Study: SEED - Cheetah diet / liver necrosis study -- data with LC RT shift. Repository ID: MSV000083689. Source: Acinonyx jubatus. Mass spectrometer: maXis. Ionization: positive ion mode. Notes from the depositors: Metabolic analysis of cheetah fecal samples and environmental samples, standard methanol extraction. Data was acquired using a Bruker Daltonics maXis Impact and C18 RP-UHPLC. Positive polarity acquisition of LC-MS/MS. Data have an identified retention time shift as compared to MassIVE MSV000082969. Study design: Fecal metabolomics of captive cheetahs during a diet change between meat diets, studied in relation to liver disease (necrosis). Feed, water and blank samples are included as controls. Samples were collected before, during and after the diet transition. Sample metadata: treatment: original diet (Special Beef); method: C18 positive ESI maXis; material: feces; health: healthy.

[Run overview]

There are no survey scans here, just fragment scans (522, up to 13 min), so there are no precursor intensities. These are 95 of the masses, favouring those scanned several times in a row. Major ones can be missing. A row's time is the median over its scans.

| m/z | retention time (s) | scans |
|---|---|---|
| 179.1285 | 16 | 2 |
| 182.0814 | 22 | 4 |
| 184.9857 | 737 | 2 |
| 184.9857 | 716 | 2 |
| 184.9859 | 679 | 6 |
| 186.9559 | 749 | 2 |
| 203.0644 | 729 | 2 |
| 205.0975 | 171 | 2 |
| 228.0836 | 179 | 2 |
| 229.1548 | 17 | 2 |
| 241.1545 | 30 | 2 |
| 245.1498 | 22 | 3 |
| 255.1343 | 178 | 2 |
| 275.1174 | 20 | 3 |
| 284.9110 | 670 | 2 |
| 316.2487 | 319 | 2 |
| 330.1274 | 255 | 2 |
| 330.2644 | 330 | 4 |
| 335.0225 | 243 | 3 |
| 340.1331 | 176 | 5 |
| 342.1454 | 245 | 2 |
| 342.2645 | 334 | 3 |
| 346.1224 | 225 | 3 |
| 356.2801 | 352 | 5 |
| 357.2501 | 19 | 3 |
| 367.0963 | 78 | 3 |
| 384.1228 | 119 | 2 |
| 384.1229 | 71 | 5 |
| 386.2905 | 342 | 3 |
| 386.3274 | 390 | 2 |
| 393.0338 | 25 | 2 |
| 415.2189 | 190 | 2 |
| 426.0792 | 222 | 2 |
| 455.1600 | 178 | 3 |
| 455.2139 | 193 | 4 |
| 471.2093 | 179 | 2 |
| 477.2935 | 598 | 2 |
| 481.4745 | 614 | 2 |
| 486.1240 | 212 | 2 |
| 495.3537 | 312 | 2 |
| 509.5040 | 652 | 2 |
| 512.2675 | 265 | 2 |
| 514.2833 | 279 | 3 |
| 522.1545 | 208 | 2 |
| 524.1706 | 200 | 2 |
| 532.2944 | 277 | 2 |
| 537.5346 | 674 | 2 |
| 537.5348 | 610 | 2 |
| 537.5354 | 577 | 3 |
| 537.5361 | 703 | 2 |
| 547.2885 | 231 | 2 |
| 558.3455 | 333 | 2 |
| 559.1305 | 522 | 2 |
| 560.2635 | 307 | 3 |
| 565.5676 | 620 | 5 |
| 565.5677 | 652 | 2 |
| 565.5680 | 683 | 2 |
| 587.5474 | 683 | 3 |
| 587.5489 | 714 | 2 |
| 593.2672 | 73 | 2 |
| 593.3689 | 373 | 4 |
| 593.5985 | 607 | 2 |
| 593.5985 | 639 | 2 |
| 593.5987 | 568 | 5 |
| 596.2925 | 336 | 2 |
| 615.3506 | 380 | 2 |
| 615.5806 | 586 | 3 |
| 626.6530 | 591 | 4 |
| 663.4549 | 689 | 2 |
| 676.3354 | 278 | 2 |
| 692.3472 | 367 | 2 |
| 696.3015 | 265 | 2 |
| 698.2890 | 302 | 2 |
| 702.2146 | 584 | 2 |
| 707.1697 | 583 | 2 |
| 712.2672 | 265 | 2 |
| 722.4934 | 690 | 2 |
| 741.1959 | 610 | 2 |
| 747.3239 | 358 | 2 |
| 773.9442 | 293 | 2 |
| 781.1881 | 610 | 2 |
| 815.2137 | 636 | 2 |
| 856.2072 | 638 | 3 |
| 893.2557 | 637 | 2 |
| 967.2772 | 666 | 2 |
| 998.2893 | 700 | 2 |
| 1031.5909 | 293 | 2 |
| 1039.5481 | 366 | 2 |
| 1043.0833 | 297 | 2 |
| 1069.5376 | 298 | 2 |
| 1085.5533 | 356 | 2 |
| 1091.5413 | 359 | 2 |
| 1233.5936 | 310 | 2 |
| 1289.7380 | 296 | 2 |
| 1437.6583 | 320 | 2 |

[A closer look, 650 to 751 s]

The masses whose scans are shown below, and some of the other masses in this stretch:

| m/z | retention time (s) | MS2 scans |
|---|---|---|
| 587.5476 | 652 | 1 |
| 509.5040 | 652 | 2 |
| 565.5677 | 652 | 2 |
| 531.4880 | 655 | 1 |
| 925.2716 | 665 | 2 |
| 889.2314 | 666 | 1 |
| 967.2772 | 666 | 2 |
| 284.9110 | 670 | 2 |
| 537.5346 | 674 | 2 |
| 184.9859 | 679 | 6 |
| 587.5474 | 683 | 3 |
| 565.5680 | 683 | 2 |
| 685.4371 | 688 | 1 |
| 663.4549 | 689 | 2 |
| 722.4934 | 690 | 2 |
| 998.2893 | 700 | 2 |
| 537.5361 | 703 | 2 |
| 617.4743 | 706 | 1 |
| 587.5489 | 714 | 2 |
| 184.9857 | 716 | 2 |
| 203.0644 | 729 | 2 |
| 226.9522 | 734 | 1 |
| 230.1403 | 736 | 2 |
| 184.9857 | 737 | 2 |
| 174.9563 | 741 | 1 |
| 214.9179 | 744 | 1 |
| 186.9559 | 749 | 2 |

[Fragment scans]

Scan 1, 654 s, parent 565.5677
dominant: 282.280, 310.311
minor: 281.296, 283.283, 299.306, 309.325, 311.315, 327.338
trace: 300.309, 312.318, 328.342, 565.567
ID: Likely N-[2-(hexadecanoylamino)ethyl]octadecanamide, CCCCCCCCCCCCCCCCCC(=O)NCCNC(=O)CCCCCCCCCCCCCCC or a close isomer (C36H72N2O2, [M+H]+). Confidence 0.73. Likely class: Fatty Acyls.
Peak formulas, by exact mass:
- 281.296 = C18H37N2+
- 282.280 = C18H36NO+
- 299.306 = C18H39N2O+
- 309.325 = C20H41N2+
- 310.311 = C20H40NO+
- 327.338 = C20H43N2O+
- 565.567 = precursor

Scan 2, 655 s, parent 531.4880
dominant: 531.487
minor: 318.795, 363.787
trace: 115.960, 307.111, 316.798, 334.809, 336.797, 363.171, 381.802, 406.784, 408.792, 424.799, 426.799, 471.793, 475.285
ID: Ion formula C32H64N2NaO2+; adduct and structure open. Another ion of the same compound would help confirm this.

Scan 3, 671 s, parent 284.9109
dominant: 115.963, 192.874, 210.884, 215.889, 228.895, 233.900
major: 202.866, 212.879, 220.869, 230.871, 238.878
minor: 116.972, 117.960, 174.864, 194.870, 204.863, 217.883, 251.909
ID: Reads as inorganic or metal-containing ion. Confidence 0.80.

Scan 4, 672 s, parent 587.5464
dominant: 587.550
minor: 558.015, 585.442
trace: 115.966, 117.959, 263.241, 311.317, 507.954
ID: Best ion formula, uncertain: C36H72N2NaO2+. Another ion of the same compound would help confirm this.

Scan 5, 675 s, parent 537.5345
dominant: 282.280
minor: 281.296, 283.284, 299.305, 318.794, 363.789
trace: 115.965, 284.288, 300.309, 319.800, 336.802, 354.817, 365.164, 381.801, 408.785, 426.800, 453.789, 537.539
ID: [M+H]+ of C34H68N2O2; a weak lead is N-[2-(hexadecanoylamino)ethyl]hexadecanamide, CCCCCCCCCCCCCCCC(=O)NCCNC(=O)CCCCCCCCCCCCCCC or something close to it. Confidence 0.65. Likely class: Fatty Acyls.
Peak formulas, by exact mass:
- 281.296 = C18H37N2+
- 282.280 = C18H36NO+
- 299.305 = C18H39N2O+
- 537.539 = precursor

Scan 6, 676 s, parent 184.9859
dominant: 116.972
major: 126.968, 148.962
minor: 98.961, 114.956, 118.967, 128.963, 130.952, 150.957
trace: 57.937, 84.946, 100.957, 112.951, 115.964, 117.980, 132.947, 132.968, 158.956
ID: Reads as inorganic or metal-containing ion. Confidence 0.80.

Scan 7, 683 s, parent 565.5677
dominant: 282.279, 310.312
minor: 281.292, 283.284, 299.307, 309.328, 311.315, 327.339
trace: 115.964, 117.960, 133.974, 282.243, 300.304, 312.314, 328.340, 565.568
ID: Ion formula C36H73N2O2+; adduct and structure open. A better scan would help confirm this.

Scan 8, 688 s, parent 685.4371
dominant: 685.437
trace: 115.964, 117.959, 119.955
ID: Best ion formula, uncertain: C42H63NaO4P+. A better scan would help confirm this.

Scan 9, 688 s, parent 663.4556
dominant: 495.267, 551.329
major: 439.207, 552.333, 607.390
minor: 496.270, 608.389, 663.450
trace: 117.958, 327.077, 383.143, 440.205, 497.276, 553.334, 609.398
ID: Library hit: Tris(2,4-di-tert-butylphenyl)phosphate; C42H63O4P; [M+H]+; CC(C)(C)c1ccc(OP(=O)(Oc2ccc(C(C)(C)C)cc2C(C)(C)C)Oc2ccc(C(C)(C)C)cc2C(C)(C)C)c(C(C)(C)C)c1.
Peak formulas, by exact mass:
- 327.077 = C18H16O4P+
- 495.267 = C30H40O4P+ loss of C12H24
- 551.329 = C34H48O4P+ loss of C8H16
- 607.390 = C38H56O4P+ loss of C4H8
- 663.450 = precursor

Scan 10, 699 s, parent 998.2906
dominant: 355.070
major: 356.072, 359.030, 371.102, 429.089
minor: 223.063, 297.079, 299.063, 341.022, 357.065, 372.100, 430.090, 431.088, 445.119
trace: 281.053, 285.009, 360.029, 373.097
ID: Reads as siloxane background ion. Confidence 0.95.

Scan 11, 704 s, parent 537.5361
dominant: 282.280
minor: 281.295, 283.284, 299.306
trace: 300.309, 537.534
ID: [M+H]+ of C34H68N2O2; a weak lead is N-[2-(hexadecanoylamino)ethyl]hexadecanamide, CCCCCCCCCCCCCCCC(=O)NCCNC(=O)CCCCCCCCCCCCCCC or something close to it. Confidence 0.68. Likely class: Fatty Acyls.
Peak formulas, by exact mass:
- 281.295 = C18H37N2+
- 282.280 = C18H36NO+
- 299.306 = C18H39N2O+
- 537.534 = precursor

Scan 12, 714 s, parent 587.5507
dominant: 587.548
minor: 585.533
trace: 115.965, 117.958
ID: Reads as inorganic or metal-containing ion. A better scan would help confirm this. Confidence 0.78.

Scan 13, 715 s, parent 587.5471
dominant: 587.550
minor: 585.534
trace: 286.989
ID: Reads as inorganic or metal-containing ion. A better scan would help confirm this. Confidence 0.76.

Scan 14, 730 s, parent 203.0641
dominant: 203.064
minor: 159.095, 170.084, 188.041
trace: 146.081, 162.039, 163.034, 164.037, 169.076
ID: Ion formula C11H11N2S+; adduct and structure open. A better scan would help confirm this. Confidence 0.95.
Peak formulas, by exact mass:
- 169.076 = C11H9N2+ loss of H2S
- 170.084 = C11H10N2+•
- 188.041 = C10H8N2S+•
- 203.064 = precursor
Chance of each structure for C11H10N2S [M+H]+:
- 0.12 1,6-dimethyl-[1,3]thiazolo[3,2-a]benzimidazole, Cc1ccc2c(c1)nc1scc(C)n12
- 0.05 Cc1ccc2nc3scc(C)n3c2c1 (in silico)
- 0.83 other

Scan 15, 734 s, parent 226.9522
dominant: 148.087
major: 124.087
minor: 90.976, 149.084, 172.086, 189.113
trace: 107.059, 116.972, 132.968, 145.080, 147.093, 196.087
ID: Reads as salt cluster ion. A better scan would help confirm this. Confidence 0.76.

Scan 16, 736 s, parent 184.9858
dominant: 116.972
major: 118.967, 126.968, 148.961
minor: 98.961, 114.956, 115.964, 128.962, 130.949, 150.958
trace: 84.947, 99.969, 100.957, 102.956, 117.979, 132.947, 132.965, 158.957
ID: Reads as inorganic or metal-containing ion. Confidence 0.80.

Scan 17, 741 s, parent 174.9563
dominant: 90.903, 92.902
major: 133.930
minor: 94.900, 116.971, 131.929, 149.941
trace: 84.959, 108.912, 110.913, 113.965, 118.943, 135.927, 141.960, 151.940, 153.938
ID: Reads as inorganic or metal-containing ion. Confidence 0.80.

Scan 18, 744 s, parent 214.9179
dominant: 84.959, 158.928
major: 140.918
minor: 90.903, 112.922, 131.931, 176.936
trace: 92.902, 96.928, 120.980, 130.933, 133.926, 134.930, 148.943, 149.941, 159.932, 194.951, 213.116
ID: Reads as inorganic or metal-containing ion. Confidence 0.80.

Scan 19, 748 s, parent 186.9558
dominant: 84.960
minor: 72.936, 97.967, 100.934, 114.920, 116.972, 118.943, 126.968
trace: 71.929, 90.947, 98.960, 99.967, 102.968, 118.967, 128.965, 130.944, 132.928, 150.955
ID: Reads as inorganic or metal-containing ion. Confidence 0.80.

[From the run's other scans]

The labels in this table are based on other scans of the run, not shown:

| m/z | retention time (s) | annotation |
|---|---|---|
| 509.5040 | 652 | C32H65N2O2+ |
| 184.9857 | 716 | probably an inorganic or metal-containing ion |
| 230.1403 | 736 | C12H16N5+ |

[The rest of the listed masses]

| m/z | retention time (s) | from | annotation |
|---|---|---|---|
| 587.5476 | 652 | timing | probably [M+Na]+ of the molecule that gives 565.5677 (likely N-[2-(hexadecanoylamino)ethyl]octadecanamide or an isomer), usually a lab contaminant |
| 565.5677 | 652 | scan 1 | likely N-[2-(hexadecanoylamino)ethyl]octadecanamide or an isomer, C36H72N2O2 [M+H]+, usually a lab contaminant |
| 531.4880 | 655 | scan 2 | probably C32H64N2NaO2+ |
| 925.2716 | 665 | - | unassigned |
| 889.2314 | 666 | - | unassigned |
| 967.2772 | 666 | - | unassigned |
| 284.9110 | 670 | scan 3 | probably an inorganic or metal-containing ion |
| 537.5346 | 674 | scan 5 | tentatively N-[2-(hexadecanoylamino)ethyl]hexadecanamide or an isomer, C34H68N2O2 [M+H]+, usually a lab contaminant |
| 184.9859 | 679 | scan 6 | probably an inorganic or metal-containing ion |
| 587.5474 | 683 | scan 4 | tentatively C36H72N2NaO2+ |
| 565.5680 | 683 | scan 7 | probably C36H73N2O2+ |
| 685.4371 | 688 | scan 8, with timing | probably [M+Na]+ of the molecule that gives 663.4549 (putatively Tris(2,4-di-tert-butylphenyl)phosphate), usually a lab contaminant |
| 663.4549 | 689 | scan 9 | putatively Tris(2,4-di-tert-butylphenyl)phosphate, C42H63O4P [M+H]+, usually a lab contaminant |
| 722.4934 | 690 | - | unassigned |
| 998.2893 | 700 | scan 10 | probably a siloxane background ion |
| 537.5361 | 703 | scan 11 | tentatively N-[2-(hexadecanoylamino)ethyl]hexadecanamide or an isomer, C34H68N2O2 [M+H]+, usually a lab contaminant |
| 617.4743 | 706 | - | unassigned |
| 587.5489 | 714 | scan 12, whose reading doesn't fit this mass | unassigned |
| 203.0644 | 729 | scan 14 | probably C11H11N2S+ |
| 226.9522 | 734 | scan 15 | probably a salt cluster ion |
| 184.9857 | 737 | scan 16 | probably an inorganic or metal-containing ion |
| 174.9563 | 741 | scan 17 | probably an inorganic or metal-containing ion |
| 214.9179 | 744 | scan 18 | probably an inorganic or metal-containing ion |
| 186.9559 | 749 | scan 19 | probably an inorganic or metal-containing ion |

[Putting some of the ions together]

- At 652 s, 2 masses probably come from one molecule, likely N-[2-(hexadecanoylamino)ethyl]octadecanamide or an isomer (C36H72N2O2), usually a lab contaminant: 565.5677 [M+H]+ and 587.5476 [M+Na]+.
- At 689 s, 2 masses probably come from one molecule, putatively Tris(2,4-di-tert-butylphenyl)phosphate (C42H63O4P), usually a lab contaminant: 663.4549 [M+H]+ and 685.4371 [M+Na]+.